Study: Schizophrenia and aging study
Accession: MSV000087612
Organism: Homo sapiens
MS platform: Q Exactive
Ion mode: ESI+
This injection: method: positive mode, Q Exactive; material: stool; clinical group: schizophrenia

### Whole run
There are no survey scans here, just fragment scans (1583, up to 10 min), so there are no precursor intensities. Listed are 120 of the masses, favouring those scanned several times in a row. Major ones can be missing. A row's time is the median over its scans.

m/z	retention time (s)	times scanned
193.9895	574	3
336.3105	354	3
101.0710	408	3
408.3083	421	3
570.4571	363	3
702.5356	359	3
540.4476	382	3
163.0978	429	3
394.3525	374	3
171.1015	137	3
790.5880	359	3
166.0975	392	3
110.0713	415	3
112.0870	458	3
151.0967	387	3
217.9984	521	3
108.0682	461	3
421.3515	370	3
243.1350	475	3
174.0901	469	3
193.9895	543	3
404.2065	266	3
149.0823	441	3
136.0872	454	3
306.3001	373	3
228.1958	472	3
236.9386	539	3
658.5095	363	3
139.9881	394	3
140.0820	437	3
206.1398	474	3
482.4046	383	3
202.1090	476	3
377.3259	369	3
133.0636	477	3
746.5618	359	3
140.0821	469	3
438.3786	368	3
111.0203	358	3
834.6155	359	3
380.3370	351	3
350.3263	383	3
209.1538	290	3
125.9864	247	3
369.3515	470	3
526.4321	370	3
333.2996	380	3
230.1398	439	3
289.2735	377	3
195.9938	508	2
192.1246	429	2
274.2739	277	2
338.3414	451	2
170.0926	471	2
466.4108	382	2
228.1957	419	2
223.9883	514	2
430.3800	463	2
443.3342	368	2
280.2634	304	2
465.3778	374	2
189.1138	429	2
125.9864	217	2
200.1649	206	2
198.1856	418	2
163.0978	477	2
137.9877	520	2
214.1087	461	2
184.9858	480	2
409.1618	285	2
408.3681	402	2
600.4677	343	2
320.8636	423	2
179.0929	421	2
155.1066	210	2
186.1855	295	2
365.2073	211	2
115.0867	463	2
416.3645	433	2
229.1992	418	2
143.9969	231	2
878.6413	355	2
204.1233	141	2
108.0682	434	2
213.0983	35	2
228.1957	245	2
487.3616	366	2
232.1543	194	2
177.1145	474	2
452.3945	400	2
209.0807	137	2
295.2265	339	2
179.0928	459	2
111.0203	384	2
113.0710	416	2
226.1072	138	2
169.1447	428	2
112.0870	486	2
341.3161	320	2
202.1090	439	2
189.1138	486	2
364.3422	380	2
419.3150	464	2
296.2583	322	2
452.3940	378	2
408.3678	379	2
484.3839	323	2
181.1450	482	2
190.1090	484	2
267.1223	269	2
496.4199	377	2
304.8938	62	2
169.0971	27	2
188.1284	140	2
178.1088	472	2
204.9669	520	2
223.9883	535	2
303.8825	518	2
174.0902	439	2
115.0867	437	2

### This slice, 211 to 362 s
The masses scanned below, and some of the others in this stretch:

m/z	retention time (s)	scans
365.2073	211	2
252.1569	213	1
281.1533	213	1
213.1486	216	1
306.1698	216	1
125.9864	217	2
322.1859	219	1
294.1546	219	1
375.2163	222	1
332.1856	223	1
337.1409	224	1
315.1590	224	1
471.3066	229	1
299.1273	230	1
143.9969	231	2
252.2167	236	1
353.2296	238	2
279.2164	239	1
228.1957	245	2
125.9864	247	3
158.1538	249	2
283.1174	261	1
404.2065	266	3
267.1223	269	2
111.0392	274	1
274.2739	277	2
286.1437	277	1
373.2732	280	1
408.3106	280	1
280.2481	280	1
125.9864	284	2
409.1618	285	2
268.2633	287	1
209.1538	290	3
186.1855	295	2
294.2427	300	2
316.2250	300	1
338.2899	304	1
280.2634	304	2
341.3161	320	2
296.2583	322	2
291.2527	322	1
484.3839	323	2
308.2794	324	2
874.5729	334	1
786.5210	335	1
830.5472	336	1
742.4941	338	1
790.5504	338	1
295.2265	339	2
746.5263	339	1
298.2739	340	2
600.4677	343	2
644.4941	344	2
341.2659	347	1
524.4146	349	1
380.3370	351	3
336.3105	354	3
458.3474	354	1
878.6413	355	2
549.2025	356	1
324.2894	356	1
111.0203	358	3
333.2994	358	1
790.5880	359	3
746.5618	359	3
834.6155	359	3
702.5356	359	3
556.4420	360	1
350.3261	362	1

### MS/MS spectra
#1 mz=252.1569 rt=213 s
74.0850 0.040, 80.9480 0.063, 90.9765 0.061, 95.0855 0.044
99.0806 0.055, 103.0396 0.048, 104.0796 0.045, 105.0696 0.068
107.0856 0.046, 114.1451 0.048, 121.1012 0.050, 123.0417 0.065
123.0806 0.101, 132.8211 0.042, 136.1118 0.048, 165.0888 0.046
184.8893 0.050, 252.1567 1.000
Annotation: Ion C12H23NNaO3+, likely [M+Na]+ of C12H23NO3; structure open. Likely class: Fatty Acyls. This ion alone may not settle the call.
Peak formulas, by exact mass: 252.1567: precursor; 165.0888: C8H14NaO2+ (loss of C4H9NO); 136.1118: C9H14N+; 123.0806: C8H11O+; 123.0417: C5H8NaO2+; 121.1012: C9H13+; 107.0856: C8H11+; 105.0696: C8H9+; 103.0396: C4H7O3+; 99.0806: C6H11O+; 95.0855: C7H11+

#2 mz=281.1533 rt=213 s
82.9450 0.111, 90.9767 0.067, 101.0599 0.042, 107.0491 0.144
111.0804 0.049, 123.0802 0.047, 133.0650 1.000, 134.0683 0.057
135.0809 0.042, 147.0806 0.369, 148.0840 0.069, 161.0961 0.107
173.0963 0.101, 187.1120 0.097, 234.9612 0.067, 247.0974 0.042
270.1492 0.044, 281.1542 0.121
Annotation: Composition C19H21O2+; not identified further.
Peak formulas, by exact mass: 281.1542: precursor; 187.1120: C13H15O+ (loss of C6H6O); 173.0963: C12H13O+; 161.0961: C11H13O+; 147.0806: C10H11O+; 135.0809: C9H11O+; 133.0650: C9H9O+; 123.0802: C8H11O+; 111.0804: C7H11O+; 107.0491: C7H7O+; 101.0599: C5H9O2+

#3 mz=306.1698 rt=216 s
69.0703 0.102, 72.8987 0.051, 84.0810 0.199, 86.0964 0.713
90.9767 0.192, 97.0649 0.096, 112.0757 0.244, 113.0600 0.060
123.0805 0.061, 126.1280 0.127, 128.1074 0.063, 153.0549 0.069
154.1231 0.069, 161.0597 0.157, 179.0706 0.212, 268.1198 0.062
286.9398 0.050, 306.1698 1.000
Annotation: Composition C17H24NO4+; not identified further.
Peak formulas, by exact mass: 306.1698: precursor; 179.0706: C10H11O3+; 161.0597: C10H9O2+; 154.1231: C9H16NO+; 153.0549: C8H9O3+; 128.1074: C7H14NO+; 126.1280: C8H16N+; 123.0805: C8H11O+; 113.0600: C6H9O2+; 112.0757: C6H10NO+; 97.0649: C6H9O+; 86.0964: C5H12N+; 84.0810: C5H10N+; 69.0703: C5H9+

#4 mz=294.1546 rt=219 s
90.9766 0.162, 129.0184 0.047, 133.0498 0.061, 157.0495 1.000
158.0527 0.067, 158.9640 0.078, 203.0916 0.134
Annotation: Likely Triethyl citrate, CCOC(=O)CC(O)(CC(=O)OCC)C(=O)OCC (C12H20O7, [M+NH4]+).
Peak formulas, by exact mass: 203.0916: C9H15O5+ (loss of C3H9NO2); 157.0495: C7H9O4+; 133.0498: C5H9O4+; 129.0184: C5H5O4+
Chance of each structure for C12H20O7 [M+NH4]+: Triethyl citrate, CCOC(=O)CC(O)(CC(=O)OCC)C(=O)OCC 0.89; something else 0.11

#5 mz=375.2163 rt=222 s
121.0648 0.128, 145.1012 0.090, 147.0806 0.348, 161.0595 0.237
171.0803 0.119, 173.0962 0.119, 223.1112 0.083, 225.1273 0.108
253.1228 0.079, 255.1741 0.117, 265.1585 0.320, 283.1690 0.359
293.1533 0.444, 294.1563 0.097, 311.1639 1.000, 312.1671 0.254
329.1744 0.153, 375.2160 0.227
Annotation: Ion C22H31O5+, likely [M+H]+ of C22H30O5; structure open.
Peak formulas, by exact mass: 375.2160: precursor; 329.1744: C20H25O4+ (loss of C2H6O); 311.1639: C20H23O3+; 293.1533: C20H21O2+; 283.1690: C19H23O2+ (loss of C3H8O3); 265.1585: C19H21O+; 255.1741: C18H23O+; 225.1273: C16H17O+; 173.0962: C12H13O+; 171.0803: C12H11O+; 161.0595: C10H9O2+; 147.0806: C10H11O+; 145.1012: C11H13+; 121.0648: C8H9O+

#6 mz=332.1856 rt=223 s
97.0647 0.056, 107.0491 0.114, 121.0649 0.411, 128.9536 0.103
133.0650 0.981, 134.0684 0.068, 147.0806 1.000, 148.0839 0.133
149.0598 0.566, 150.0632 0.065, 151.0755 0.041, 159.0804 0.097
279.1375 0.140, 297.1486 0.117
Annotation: Ion C19H26NO4+, likely [M+NH4]+ of C19H22O4; structure open.
Peak formulas, by exact mass: 297.1486: C19H21O3+ (loss of H2O + NH3); 279.1375: C19H19O2+ (loss of 2 H2O + NH3); 159.0804: C11H11O+; 151.0755: C9H11O2+; 149.0598: C9H9O2+; 147.0806: C10H11O+; 133.0650: C9H9O+; 121.0649: C8H9O+; 107.0491: C7H7O+; 97.0647: C6H9O+

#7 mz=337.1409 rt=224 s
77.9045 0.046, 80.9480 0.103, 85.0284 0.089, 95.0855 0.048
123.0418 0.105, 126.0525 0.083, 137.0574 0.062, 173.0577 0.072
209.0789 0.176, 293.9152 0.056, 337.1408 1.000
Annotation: Appears at about the same time as scan 6, and the two masses fit one molecule, C19H22O4, as [M+NH4]+ there and [M+Na]+ here. That would make the ion C19H22NaO4+.
Peak formulas, by exact mass: 337.1408: precursor; 209.0789: C9H14NaO4+; 173.0577: C9H10NaO2+; 137.0574: C6H10NaO2+; 123.0418: C5H8NaO2+; 95.0855: C7H11+; 85.0284: C4H5O2+

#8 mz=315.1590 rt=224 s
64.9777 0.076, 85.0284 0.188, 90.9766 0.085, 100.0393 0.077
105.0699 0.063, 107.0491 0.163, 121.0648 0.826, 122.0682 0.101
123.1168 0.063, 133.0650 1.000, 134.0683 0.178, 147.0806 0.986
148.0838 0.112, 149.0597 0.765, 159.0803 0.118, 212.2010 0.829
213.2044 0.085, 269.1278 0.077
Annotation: Elutes with scan 6, and together they fit one molecule, C19H22O4, as [M+NH4]+ there and [M+H]+ here. That would make the ion C19H23O4+.
Peak formulas, by exact mass: 159.0803: C11H11O+; 149.0597: C9H9O2+; 147.0806: C10H11O+; 133.0650: C9H9O+; 123.1168: C9H15+; 121.0648: C8H9O+; 107.0491: C7H7O+; 105.0699: C8H9+; 85.0284: C4H5O2+

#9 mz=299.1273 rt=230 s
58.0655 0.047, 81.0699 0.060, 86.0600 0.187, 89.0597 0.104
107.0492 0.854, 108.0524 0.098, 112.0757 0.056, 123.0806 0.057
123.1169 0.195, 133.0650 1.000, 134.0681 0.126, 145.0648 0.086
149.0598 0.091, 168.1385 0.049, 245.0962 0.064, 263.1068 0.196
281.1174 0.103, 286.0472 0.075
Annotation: Likely Enterolactone, O=C1OCC(Cc2cccc(O)c2)C1Cc1cccc(O)c1 (C18H18O4, [M+H]+). Likely class: Furanoid lignans.
Peak formulas, by exact mass: 281.1174: C18H17O3+ (loss of H2O); 263.1068: C18H15O2+ (loss of 2 H2O); 245.0962: C18H13O+ (loss of 3 H2O); 149.0598: C9H9O2+; 145.0648: C10H9O+; 133.0650: C9H9O+; 123.0806: C8H11O+; 107.0492: C7H7O+ (piece *Cc1cccc(O)c1); 81.0699: C6H9+
Chance of each structure for C18H18O4 [M+H]+: Enterolactone, O=C1OCC(Cc2cccc(O)c2)C1Cc1cccc(O)c1 0.86; something else 0.14

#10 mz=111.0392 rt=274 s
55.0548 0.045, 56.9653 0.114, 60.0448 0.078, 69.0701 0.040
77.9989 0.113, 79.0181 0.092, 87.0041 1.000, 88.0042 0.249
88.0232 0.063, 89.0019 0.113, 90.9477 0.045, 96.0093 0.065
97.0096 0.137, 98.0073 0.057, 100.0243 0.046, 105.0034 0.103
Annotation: Fragments with one fitting formula: 60.0448 C2H6NO+.

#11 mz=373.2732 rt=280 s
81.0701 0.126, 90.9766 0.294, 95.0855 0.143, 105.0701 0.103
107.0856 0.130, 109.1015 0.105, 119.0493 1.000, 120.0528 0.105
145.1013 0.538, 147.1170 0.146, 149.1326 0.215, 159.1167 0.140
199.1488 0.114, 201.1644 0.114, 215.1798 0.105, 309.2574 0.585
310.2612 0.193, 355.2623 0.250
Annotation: Level 3: related to the [M+H]+ ion of 12-Ketolithocholic acid, CC(CCC(=O)O)C1CCC2C3CCC4CC(O)CCC4(C)C3CC(=O)C12C, with -H2O (-18.0106 Da). 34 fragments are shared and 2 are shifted. That gives C24H37O3+. The scaffold is a hypothesis.
Peak formulas, by exact mass: 309.2574: C23H33+ (loss of CH2O2 + H2O); 215.1798: C16H23+; 201.1644: C15H21+; 199.1488: C15H19+; 159.1167: C12H15+; 149.1326: C11H17+; 147.1170: C11H15+; 145.1013: C11H13+; 109.1015: C8H13+; 107.0856: C8H11+; 105.0701: C8H9+; 95.0855: C7H11+; 81.0701: C6H9+

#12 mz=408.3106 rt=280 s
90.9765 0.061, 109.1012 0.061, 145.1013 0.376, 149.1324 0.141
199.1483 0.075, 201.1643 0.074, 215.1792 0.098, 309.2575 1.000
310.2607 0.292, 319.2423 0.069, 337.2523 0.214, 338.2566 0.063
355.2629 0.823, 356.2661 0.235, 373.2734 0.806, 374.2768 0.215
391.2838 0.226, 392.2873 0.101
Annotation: Formula C24H38O4, ion [M+NH4]+. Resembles 12-Ketolithocholic acid (CC(CCC(=O)O)C1CCC2C3CCC4CC(O)CCC4(C)C3CC(=O)C12C) but not peak for peak; possibly an isomer.
Peak formulas, by exact mass: 391.2838: C24H39O4+ (loss of NH3); 373.2734: C24H37O3+ (loss of H2O + NH3); 355.2629: C24H35O2+ (loss of 2 H2O + NH3); 337.2523: C24H33O+; 309.2575: C23H33+; 215.1792: C16H23+; 201.1643: C15H21+; 199.1483: C15H19+; 149.1324: C11H17+; 145.1013: C11H13+; 109.1012: C8H13+

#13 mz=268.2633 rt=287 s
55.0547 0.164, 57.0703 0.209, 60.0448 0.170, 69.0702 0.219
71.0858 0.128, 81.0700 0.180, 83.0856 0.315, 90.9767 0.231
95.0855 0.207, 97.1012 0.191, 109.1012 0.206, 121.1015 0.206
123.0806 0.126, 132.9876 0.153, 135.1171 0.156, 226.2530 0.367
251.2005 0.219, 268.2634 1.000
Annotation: Tentative composition C17H34NO+.
Peak formulas, by exact mass: 268.2634: precursor; 226.2530: C15H32N+ (loss of C2H2O); 135.1171: C10H15+; 123.0806: C8H11O+; 121.1015: C9H13+; 109.1012: C8H13+; 97.1012: C7H13+; 95.0855: C7H11+; 83.0856: C6H11+; 81.0700: C6H9+; 71.0858: C5H11+; 69.0702: C5H9+; 60.0448: C2H6NO+; 57.0703: C4H9+; 55.0547: C4H7+

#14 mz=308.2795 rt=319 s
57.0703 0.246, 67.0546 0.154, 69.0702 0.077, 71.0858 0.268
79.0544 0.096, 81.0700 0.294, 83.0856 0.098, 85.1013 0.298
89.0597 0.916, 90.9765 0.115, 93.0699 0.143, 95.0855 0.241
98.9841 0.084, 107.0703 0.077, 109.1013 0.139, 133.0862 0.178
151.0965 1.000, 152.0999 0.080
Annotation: Tentative composition C16H38NO4+. This ion alone may not settle the call.
Peak formulas, by exact mass: 151.0965: C6H15O4+; 109.1013: C8H13+; 107.0703: C4H11O3+; 95.0855: C7H11+; 93.0699: C7H9+; 85.1013: C6H13+; 83.0856: C6H11+; 81.0700: C6H9+; 79.0544: C6H7+; 71.0858: C5H11+; 69.0702: C5H9+; 67.0546: C5H7+; 57.0703: C4H9+

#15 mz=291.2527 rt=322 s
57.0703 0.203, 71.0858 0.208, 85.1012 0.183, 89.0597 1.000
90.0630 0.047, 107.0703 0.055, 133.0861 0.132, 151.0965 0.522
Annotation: Tentatively 2-[2-(2-decoxyethoxy)ethoxy]ethanol, CCCCCCCCCCOCCOCCOCCO or a related isomer (C16H34O4, [M+H]+).
Peak formulas, by exact mass: 151.0965: C6H15O4+; 107.0703: C4H11O3+; 85.1012: C6H13+; 71.0858: C5H11+; 57.0703: C4H9+

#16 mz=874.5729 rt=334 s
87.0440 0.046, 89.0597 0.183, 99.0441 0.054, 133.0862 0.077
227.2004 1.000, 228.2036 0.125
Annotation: Tentative composition C42H84NO17+.
Peak formulas, by exact mass: 227.2004: C14H27O2+; 133.0862: C6H13O3+; 99.0441: C5H7O2+; 89.0597: C4H9O2+; 87.0440: C4H7O2+

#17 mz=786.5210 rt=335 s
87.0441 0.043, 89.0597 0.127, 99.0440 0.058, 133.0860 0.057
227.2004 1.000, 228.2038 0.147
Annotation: Ion C38H76NO15+, likely [M+NH4]+ of C38H72O15; structure open.
Peak formulas, by exact mass: 227.2004: C14H27O2+; 133.0860: C6H13O3+; 99.0440: C5H7O2+; 89.0597: C4H9O2+; 87.0441: C4H7O2+

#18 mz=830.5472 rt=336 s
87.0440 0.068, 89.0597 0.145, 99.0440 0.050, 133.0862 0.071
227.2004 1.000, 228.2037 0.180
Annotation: Tentative composition C40H80NO16+.
Peak formulas, by exact mass: 227.2004: C14H27O2+; 133.0862: C6H13O3+; 99.0440: C5H7O2+; 89.0597: C4H9O2+; 87.0440: C4H7O2+

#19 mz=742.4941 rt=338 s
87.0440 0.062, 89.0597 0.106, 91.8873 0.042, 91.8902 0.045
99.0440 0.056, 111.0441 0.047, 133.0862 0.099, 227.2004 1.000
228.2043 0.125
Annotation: Ion C36H72NO14+, likely [M+NH4]+ of C36H68O14; structure open.
Peak formulas, by exact mass: 227.2004: C14H27O2+; 133.0862: C6H13O3+; 111.0441: C6H7O2+; 99.0440: C5H7O2+; 89.0597: C4H9O2+; 87.0440: C4H7O2+

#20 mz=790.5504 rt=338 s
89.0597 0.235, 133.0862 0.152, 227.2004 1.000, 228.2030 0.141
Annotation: [M+NH4]+ of C38H76O15; probably CCCCCCCCCCCC(=O)OCCOCCOCCOCCOCCOCCOCCOCCOCCOCCOCCOCCOCCO or a near isomer.
Peak formulas, by exact mass: 227.2004: C14H27O2+; 133.0862: C6H13O3+; 89.0597: C4H9O2+

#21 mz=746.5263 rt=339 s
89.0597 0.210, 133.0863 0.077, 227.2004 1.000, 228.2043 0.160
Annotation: [M+NH4]+ of C36H72O14; probably CCCCCCCCCCCC(=O)OCCOCCOCCOCCOCCOCCOCCOCCOCCOCCOCCOCCO or a near isomer.
Peak formulas, by exact mass: 227.2004: C14H27O2+; 133.0863: C6H13O3+; 89.0597: C4H9O2+

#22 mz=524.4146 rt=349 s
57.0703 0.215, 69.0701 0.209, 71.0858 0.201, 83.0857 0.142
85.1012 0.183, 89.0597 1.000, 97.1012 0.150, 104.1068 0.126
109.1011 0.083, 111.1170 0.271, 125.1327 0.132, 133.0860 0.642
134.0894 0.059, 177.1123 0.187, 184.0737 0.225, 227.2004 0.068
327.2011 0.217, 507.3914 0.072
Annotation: Ion C27H58NO8+, likely [M+NH4]+ of C27H54O8; structure open.
Peak formulas, by exact mass: 327.2011: C14H31O8+; 227.2004: C14H27O2+; 125.1327: C9H17+; 111.1170: C8H15+; 109.1011: C8H13+; 97.1012: C7H13+; 85.1012: C6H13+; 83.0857: C6H11+; 71.0858: C5H11+; 69.0701: C5H9+; 57.0703: C4H9+

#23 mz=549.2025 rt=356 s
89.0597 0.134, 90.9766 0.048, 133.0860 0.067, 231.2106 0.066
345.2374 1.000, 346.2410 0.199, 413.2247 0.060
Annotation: Fragments with one fitting formula: 133.0860 C6H13O3+, 89.0597 C4H9O2+.

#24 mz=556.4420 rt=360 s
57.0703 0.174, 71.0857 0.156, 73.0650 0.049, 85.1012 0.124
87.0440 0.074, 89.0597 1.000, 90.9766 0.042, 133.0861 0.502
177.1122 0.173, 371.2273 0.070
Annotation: [M+NH4]+ of C28H58O9; probably Octaethylene glycol monododecyl ether, CCCCCCCCCCCCOCCOCCOCCOCCOCCOCCOCCOCCO or a near isomer.
Peak formulas, by exact mass: 371.2273: C16H35O9+; 177.1122: C8H17O4+; 133.0861: C6H13O3+; 89.0597: C4H9O2+; 87.0440: C4H7O2+; 85.1012: C6H13+; 73.0650: C4H9O+; 71.0857: C5H11+; 57.0703: C4H9+

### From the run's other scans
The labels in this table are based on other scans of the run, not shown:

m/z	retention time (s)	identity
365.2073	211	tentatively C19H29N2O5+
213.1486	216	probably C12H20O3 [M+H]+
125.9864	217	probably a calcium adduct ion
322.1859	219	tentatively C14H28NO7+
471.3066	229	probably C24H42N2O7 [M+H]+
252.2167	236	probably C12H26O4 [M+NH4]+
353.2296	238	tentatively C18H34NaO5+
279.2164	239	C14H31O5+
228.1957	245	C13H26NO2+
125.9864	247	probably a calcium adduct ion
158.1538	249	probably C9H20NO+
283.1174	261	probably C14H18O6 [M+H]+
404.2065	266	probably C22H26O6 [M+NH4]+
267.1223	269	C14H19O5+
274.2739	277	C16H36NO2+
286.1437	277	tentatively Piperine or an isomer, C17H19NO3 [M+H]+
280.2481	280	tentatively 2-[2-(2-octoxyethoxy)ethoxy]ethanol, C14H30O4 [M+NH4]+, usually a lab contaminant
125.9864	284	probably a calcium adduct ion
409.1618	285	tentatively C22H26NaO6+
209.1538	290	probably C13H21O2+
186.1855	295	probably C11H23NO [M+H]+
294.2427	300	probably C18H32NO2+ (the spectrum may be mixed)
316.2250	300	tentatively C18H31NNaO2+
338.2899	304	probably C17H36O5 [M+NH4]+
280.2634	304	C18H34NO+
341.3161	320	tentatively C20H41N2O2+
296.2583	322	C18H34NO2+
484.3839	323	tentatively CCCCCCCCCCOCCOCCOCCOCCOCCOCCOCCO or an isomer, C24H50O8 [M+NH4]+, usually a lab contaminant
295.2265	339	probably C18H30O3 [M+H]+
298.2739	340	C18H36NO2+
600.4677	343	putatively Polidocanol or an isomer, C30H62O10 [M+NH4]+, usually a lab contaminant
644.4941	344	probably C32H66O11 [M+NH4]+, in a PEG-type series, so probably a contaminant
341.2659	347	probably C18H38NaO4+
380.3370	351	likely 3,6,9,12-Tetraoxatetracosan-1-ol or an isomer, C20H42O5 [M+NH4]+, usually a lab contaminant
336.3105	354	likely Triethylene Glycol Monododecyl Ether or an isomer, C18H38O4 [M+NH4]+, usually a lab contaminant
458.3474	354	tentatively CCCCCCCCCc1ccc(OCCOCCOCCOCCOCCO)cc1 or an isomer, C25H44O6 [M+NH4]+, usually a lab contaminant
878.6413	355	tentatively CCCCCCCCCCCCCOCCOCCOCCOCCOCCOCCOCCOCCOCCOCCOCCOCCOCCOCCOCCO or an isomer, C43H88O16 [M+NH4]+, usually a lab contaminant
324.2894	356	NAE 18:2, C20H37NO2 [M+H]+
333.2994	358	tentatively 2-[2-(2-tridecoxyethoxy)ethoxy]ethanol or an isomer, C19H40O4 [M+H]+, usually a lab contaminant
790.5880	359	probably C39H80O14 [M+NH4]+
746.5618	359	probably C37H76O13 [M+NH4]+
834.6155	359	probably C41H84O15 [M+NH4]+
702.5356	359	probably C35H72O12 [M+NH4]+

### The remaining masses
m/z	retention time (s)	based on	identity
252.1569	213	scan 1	probably C12H23NO3 [M+Na]+
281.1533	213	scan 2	C19H21O2+
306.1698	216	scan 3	C17H24NO4+
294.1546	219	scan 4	likely Triethyl citrate, C12H20O7 [M+NH4]+, usually a lab contaminant
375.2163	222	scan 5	probably C22H30O5 [M+H]+
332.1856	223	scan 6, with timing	probably [M+NH4]+ of the molecule that gives 315.1590 (C19H22O4)
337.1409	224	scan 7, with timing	probably [M+Na]+ of the molecule that gives 315.1590 (C19H22O4)
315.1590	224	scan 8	probably C19H22O4 [M+H]+
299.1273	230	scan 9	likely Enterolactone, C18H18O4 [M+H]+
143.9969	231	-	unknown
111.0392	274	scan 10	unknown
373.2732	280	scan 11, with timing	probably [M+H-H2O]+ of the molecule that gives 408.3106 (tentatively 12-Ketolithocholic acid or an isomer)
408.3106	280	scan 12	tentatively 12-Ketolithocholic acid or an isomer, C24H38O4 [M+NH4]+
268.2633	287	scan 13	tentatively C17H34NO+
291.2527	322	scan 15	tentatively 2-[2-(2-decoxyethoxy)ethoxy]ethanol or an isomer, C16H34O4 [M+H]+, usually a lab contaminant
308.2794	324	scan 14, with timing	probably [M+NH4]+ of the molecule that gives 291.2527 (tentatively 2-[2-(2-decoxyethoxy)ethoxy]ethanol or an isomer), usually a lab contaminant
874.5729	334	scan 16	tentatively C42H84NO17+
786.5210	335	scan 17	probably C38H72O15 [M+NH4]+
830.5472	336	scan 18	tentatively C40H80NO16+
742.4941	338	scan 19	probably C36H68O14 [M+NH4]+
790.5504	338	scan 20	likely CCCCCCCCCCCC(=O)OCCOCCOCCOCCOCCOCCOCCOCCOCCOCCOCCOCCOCCO or an isomer, C38H76O15 [M+NH4]+, usually a lab contaminant
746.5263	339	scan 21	likely CCCCCCCCCCCC(=O)OCCOCCOCCOCCOCCOCCOCCOCCOCCOCCOCCOCCO or an isomer, C36H72O14 [M+NH4]+, usually a lab contaminant
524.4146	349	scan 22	probably C27H54O8 [M+NH4]+
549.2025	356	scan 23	unknown
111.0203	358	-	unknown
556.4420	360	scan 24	likely Octaethylene glycol monododecyl ether or an isomer, C28H58O9 [M+NH4]+, usually a lab contaminant
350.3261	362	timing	probably [M+NH4]+ of the molecule that gives 333.2994 (tentatively 2-[2-(2-tridecoxyethoxy)ethoxy]ethanol or an isomer), usually a lab contaminant

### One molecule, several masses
- At 224 s, 3 masses probably come from one molecule, C19H22O4: 315.1590 [M+H]+, 337.1409 [M+Na]+ and 332.1856 [M+NH4]+.
- At 280 s, 2 masses probably come from one molecule, tentatively 12-Ketolithocholic acid or an isomer (C24H38O4): 408.3106 [M+NH4]+ and 373.2732 [M+H-H2O]+.
- At 322 s, 2 masses probably come from one molecule, tentatively 2-[2-(2-decoxyethoxy)ethoxy]ethanol or an isomer (C16H34O4), usually a lab contaminant: 291.2527 [M+H]+ and 308.2794 [M+NH4]+.
- At 358 s, 2 masses probably come from one molecule, tentatively 2-[2-(2-tridecoxyethoxy)ethoxy]ethanol or an isomer (C19H40O4), usually a lab contaminant: 333.2994 [M+H]+ and 350.3261 [M+NH4]+.